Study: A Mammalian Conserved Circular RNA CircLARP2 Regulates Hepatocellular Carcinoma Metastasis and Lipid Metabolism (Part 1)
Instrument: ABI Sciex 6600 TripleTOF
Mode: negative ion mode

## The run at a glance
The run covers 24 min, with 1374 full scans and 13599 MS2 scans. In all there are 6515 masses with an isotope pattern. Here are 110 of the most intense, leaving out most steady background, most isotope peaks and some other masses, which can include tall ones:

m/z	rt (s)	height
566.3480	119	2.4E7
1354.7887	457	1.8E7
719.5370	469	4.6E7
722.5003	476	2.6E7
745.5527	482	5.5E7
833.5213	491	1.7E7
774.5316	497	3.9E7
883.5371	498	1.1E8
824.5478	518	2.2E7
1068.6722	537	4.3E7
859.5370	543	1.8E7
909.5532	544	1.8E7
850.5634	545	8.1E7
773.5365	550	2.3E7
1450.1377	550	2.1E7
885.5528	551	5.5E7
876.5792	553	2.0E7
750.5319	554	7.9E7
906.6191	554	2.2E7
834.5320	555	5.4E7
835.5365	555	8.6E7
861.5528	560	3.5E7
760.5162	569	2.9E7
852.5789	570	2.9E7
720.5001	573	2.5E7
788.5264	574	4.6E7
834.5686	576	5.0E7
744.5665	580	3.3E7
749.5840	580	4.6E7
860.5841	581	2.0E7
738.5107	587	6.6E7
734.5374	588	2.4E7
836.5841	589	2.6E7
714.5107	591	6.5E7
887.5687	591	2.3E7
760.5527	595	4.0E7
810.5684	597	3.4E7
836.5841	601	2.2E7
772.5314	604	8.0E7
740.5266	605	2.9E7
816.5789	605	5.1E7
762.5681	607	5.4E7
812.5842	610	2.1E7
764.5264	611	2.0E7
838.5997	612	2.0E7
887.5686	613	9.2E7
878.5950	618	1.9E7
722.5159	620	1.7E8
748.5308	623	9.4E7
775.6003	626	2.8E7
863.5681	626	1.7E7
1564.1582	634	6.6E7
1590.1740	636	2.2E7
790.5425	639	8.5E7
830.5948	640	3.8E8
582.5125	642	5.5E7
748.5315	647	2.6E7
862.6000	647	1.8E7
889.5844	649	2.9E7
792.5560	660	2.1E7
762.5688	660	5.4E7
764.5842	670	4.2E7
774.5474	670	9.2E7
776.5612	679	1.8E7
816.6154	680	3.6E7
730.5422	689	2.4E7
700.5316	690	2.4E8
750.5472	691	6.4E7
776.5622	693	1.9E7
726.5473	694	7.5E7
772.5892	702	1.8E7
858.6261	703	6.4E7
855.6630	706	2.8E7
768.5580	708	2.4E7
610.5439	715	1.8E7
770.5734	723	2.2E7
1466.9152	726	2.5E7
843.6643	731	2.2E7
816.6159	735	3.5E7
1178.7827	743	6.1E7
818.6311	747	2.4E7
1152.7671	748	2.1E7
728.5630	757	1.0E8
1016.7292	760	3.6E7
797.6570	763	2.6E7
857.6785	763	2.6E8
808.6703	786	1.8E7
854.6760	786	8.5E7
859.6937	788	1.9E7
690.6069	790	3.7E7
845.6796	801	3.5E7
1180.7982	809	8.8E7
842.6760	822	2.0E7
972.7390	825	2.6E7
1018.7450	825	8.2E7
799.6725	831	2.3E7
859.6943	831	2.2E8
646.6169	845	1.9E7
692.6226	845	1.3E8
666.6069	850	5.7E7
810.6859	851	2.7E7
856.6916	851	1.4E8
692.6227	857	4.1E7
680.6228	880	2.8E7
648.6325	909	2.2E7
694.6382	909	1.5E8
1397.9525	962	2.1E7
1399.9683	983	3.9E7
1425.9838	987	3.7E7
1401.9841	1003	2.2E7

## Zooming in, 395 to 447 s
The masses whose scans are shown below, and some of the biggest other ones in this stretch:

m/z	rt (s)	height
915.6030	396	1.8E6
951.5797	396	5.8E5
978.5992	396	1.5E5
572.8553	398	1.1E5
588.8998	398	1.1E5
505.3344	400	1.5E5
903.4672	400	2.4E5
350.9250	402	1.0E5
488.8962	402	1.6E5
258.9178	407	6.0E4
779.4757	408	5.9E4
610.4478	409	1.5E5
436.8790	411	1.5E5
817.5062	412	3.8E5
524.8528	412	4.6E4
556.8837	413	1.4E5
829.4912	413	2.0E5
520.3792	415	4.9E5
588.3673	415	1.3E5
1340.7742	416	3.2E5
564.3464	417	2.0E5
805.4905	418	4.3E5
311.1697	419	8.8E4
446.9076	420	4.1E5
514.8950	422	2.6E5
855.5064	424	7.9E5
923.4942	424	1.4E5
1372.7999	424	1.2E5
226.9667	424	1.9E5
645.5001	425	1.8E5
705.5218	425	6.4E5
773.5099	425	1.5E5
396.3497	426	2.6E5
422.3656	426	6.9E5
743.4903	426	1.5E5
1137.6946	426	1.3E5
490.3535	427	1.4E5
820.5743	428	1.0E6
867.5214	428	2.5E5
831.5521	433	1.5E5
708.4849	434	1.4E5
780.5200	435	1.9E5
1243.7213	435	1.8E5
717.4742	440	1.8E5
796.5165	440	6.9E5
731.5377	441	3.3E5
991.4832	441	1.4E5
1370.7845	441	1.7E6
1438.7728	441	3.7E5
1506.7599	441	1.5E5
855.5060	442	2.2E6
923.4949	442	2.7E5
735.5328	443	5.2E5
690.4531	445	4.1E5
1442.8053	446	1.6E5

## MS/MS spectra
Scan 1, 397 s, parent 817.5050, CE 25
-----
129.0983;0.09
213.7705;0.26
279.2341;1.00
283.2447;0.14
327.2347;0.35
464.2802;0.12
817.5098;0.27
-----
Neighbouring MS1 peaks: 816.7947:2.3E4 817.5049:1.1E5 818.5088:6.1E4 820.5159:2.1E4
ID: C46H74O10P-; most likely C46H75O10P as [M-H]-. No structure assigned.
Assigned peaks: 279.2341 C18H31O2-; 283.2447 C21H31-; 327.2347 C22H31O2-; 464.2802 C26H40O7-•; 817.5098 precursor

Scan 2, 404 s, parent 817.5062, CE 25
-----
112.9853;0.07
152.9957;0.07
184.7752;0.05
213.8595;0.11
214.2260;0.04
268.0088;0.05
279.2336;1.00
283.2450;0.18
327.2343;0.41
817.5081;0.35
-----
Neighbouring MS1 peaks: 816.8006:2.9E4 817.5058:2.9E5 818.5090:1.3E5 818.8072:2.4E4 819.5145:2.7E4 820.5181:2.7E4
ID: Level 3: PG 18:2_22:6 | C46H75O10P | [M-H]-. Chain lengths come from the fragments; sn-positions and double-bond positions are open.
Assigned peaks: 152.9957 C3H6O5P-; 279.2336 C18H31O2-; 283.2450 C21H31-; 327.2343 C22H31O2-; 817.5081 precursor

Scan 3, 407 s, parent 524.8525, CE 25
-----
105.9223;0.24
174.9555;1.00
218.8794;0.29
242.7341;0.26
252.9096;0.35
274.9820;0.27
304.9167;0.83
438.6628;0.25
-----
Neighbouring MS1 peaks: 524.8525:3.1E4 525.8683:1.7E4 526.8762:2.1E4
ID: Reads as inorganic or metal-containing ion. A better scan would help confirm this.

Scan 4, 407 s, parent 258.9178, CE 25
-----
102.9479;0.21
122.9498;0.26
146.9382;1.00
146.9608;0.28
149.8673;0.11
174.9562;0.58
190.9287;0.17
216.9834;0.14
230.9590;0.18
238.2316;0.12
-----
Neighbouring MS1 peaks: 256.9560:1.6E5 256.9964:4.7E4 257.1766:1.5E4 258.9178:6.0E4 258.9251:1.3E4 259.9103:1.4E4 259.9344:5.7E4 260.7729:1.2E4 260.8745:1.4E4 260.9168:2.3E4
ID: Reads as inorganic or metal-containing ion.

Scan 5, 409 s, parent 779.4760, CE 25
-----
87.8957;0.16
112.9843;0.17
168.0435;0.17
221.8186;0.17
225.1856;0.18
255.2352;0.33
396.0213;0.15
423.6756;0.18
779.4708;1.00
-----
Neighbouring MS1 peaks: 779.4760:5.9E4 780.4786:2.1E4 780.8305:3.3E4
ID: Best ion formula, uncertain: C39H72O13P-. A better scan would help confirm this.

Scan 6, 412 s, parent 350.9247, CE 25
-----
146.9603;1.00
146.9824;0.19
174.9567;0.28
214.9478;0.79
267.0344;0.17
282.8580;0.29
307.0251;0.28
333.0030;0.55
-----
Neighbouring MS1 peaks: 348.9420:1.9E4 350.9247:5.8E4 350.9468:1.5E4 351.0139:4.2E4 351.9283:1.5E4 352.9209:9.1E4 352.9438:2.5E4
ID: Reads as inorganic or metal-containing ion.

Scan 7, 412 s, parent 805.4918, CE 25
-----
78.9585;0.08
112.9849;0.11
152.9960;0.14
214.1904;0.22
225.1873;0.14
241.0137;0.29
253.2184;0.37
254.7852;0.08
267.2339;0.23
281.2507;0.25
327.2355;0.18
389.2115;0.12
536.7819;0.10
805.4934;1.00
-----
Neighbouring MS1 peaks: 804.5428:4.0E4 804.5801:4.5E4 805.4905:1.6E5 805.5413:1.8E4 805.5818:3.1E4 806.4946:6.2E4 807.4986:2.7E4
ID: phosphatidylinositol; PI 32:2; C41H75O13P; [M-H]-. Only the total of carbons and double bonds is known.
Assigned peaks: 78.9585 O3P-; 152.9960 C3H6O5P-; 225.1873 C14H25O2-; 253.2184 C16H29O2-; 267.2339 C17H31O2-; 389.2115 C19H34O6P-; 805.4934 precursor

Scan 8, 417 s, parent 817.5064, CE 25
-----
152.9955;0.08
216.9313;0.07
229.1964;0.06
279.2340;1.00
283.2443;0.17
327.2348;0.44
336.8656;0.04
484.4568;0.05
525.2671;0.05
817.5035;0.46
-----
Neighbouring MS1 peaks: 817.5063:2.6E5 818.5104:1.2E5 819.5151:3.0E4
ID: The fragments point to phosphatidylglycerol (or its isomer BMP): PG 18:2_22:6, C46H75O10P, [M-H]-. Double-bond positions are not determined.
Assigned peaks: 152.9955 C3H6O5P-; 229.1964 C17H25-; 279.2340 C18H31O2-; 283.2443 C21H31-; 327.2348 C22H31O2-; 817.5035 precursor

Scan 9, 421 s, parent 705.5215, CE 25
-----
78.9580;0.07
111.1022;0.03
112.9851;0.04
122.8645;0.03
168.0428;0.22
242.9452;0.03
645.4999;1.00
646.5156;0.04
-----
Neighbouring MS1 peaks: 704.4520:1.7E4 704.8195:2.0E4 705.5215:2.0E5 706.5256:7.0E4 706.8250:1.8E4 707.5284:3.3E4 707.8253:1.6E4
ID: [M+HCOO]- of SM 31:1;O2, C36H73N2O6P (rule-based lipid annotation).
Assigned peaks: 168.0428 C4H11NO4P-; 645.4999 C35H70N2O6P- (C2H4O2 lost)

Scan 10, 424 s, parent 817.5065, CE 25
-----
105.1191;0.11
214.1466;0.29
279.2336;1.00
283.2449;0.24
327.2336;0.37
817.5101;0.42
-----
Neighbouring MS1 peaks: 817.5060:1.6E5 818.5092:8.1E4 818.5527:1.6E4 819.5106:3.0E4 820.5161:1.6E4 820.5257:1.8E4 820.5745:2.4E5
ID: The ion is C46H74O10P-.
Assigned peaks: 279.2336 C18H31O2-; 283.2449 C21H31-; 327.2336 C22H31O2-; 817.5101 precursor

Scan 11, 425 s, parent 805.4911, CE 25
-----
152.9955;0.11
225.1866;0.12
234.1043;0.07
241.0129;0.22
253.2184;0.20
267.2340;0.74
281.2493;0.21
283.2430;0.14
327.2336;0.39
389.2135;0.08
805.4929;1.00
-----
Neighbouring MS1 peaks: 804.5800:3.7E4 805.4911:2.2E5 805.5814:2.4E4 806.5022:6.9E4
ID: phosphatidylinositol; PI 32:2; C41H75O13P; [M-H]-.
Assigned peaks: 152.9955 C3H6O5P-; 225.1866 C14H25O2-; 241.0129 C6H10O8P-; 253.2184 C16H29O2-; 267.2340 C17H31O2-; 281.2493 C18H33O2-; 283.2430 C21H31-; 327.2336 C22H31O2-; 389.2135 C26H29O3-; 805.4929 precursor

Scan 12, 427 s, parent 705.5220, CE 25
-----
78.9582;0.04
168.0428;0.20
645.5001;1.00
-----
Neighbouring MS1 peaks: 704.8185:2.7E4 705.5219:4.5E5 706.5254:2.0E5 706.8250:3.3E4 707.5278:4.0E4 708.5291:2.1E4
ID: sphingomyelin; SM 31:1;O2; C36H73N2O6P; [M+HCOO]-.
Assigned peaks: 168.0428 C4H11NO4P-; 645.5001 C35H70N2O6P- (C2H4O2 lost)

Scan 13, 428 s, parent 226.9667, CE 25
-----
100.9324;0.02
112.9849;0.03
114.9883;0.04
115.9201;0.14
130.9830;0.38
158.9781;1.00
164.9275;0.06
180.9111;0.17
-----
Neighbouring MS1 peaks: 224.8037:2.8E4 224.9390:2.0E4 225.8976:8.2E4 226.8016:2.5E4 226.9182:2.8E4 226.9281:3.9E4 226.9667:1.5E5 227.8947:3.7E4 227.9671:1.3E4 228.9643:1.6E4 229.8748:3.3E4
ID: Reads as inorganic or metal-containing ion.

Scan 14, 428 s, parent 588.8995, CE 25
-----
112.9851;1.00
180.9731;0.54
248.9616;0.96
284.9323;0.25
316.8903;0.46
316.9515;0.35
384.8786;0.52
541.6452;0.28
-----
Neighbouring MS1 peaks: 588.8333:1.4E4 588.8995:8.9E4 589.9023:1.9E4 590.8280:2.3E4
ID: Reads as inorganic or metal-containing ion.

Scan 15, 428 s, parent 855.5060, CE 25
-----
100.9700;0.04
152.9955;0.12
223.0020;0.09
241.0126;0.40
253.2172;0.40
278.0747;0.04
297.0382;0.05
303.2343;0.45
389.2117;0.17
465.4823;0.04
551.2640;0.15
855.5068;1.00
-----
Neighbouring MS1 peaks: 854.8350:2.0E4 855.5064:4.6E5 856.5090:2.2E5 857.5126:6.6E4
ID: phosphatidylinositol; PI 16:1_20:4; C45H77O13P; [M-H]-.
Assigned peaks: 152.9955 C3H6O5P-; 223.0020 C6H8O7P-; 241.0126 C6H10O8P-; 253.2172 C16H29O2-; 297.0382 C9H14O9P-; 303.2343 C20H31O2-; 389.2117 C19H34O6P-; 551.2640 C25H44O11P-; 855.5068 precursor

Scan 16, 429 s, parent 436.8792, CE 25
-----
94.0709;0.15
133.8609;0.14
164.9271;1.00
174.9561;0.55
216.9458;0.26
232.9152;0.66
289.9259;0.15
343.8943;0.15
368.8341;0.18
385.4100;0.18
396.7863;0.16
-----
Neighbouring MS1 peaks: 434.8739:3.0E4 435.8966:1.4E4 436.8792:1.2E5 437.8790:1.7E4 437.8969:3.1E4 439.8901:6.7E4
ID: Reads as inorganic or metal-containing ion.

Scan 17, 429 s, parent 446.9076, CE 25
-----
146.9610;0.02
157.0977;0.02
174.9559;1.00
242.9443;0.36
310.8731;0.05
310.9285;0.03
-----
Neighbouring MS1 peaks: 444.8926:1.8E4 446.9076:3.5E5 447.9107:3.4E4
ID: Reads as inorganic or metal-containing ion.

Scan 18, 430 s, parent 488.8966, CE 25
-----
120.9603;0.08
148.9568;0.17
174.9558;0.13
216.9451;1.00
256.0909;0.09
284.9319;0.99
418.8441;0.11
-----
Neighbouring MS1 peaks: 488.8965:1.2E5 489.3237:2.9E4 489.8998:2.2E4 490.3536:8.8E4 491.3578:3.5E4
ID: Reads as inorganic or metal-containing ion.

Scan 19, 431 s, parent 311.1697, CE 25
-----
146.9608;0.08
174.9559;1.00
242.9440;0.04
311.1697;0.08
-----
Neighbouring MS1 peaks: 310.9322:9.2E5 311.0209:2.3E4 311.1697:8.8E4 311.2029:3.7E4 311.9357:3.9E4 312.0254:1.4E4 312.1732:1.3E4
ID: Best ion formula, uncertain: C17H27O3S-. The call may need more than this one scan. Some main peaks are unassigned, so the spectrum may be mixed. The spectrum may be mixed.

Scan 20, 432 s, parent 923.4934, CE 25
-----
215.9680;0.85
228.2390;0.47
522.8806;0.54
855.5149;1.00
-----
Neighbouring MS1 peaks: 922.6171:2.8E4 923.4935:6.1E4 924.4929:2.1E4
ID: Appears at about the same time as scan 15, and together they fit one molecule, C45H77O13P, as [M-H]- there and [M-H+HCOONa]- here. The ion is then C46H77NaO15P-.

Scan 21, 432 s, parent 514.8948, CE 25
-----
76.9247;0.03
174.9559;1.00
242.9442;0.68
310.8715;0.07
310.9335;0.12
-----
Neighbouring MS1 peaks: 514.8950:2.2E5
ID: Reads as inorganic or metal-containing ion.

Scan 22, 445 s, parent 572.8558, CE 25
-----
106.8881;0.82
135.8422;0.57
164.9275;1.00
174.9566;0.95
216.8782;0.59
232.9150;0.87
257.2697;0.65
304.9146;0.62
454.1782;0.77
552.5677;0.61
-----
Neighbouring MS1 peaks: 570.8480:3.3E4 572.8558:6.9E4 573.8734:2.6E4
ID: Reads as inorganic or metal-containing ion.

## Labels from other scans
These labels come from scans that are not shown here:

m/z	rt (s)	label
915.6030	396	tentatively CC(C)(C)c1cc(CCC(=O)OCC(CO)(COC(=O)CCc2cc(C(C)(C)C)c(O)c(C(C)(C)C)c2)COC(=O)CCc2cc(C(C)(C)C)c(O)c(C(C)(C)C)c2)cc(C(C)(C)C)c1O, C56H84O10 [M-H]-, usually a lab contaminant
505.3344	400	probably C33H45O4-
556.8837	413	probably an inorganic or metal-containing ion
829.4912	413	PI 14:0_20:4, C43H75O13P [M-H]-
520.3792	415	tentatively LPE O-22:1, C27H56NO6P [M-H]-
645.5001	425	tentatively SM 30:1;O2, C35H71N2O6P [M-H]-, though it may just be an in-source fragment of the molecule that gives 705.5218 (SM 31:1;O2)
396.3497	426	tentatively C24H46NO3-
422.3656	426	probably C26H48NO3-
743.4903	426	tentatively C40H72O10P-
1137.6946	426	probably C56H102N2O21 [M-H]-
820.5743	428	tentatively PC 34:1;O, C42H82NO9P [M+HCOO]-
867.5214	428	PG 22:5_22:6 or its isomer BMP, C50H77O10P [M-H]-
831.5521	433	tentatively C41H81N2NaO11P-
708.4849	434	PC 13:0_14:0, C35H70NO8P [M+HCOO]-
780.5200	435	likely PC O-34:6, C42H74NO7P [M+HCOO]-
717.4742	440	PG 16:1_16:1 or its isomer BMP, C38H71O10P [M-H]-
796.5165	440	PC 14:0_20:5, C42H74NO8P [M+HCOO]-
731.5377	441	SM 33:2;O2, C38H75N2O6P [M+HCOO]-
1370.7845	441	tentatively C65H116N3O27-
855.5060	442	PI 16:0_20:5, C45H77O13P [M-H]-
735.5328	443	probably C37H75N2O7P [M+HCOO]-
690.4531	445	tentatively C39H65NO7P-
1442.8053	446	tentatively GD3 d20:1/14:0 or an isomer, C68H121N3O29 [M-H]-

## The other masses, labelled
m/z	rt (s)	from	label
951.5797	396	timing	probably [M+Cl]- of the molecule that gives 915.6030 (C56H84O10), usually a lab contaminant
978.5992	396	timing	probably [M+NO3]- of the molecule that gives 915.6030 (C56H84O10), usually a lab contaminant
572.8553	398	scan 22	probably an inorganic or metal-containing ion
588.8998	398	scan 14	probably an inorganic or metal-containing ion
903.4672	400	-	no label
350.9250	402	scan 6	probably an inorganic or metal-containing ion
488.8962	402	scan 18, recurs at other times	probably an inorganic or metal-containing ion (perhaps background, or a peak's tail)
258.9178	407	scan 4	probably an inorganic or metal-containing ion
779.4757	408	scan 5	tentatively C39H72O13P-
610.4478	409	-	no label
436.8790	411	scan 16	probably an inorganic or metal-containing ion
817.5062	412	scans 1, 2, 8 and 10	PG 18:2_22:6 or its isomer BMP, C46H75O10P [M-H]-
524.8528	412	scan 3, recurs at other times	probably an inorganic or metal-containing ion (perhaps background, or a peak's tail)
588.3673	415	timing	probably [M-H+HCOONa]- of the molecule that gives 520.3792 (tentatively LPE O-22:1)
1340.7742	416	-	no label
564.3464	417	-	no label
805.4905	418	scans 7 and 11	PI 32:2, C41H75O13P [M-H]-
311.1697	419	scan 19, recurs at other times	tentatively C17H27O3S- (the spectrum may be mixed) (perhaps background, or a peak's tail)
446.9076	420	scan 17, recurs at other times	probably an inorganic or metal-containing ion (perhaps background, or a peak's tail)
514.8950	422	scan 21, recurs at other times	probably an inorganic or metal-containing ion (perhaps background, or a peak's tail)
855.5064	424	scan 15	PI 16:1_20:4, C45H77O13P [M-H]-
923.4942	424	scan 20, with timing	probably [M-H+HCOONa]- of the molecule that gives 855.5064 (PI 16:1_20:4)
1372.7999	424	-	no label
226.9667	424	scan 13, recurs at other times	probably an inorganic or metal-containing ion (perhaps background, or a peak's tail)
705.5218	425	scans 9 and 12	SM 31:1;O2, C36H73N2O6P [M+HCOO]-
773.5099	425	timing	probably [M+HCOO+HCOONa]- of the molecule that gives 705.5218 (SM 31:1;O2)
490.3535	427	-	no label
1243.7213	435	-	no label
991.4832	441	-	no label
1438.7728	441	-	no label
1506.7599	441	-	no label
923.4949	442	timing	probably [M-H+HCOONa]- of the molecule that gives 855.5060 (PI 16:0_20:5)

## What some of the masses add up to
- At 396 s, 3 masses probably come from one molecule, tentatively CC(C)(C)c1cc(CCC(=O)OCC(CO)(COC(=O)CCc2cc(C(C)(C)C)c(O)c(C(C)(C)C)c2)COC(=O)CCc2cc(C(C)(C)C)c(O)c(C(C)(C)C)c2)cc(C(C)(C)C)c1O (C56H84O10), usually a lab contaminant: 915.6030 [M-H]-, 951.5797 [M+Cl]- and 978.5992 [M+NO3]-.
- At 415 s, 2 masses probably come from one molecule, tentatively LPE O-22:1 (C27H56NO6P): 520.3792 [M-H]- and 588.3673 [M-H+HCOONa]-.
- At 424 s, 2 masses probably come from one molecule, PI 16:1_20:4 (C45H77O13P): 855.5064 [M-H]- and 923.4942 [M-H+HCOONa]-.
- At 425 s, 2 masses probably come from one molecule, SM 31:1;O2 (C36H73N2O6P): 705.5218 [M+HCOO]- and 773.5099 [M+HCOO+HCOONa]-.
- At 442 s, 2 masses probably come from one molecule, PI 16:0_20:5 (C45H77O13P): 855.5060 [M-H]- and 923.4949 [M-H+HCOONa]-.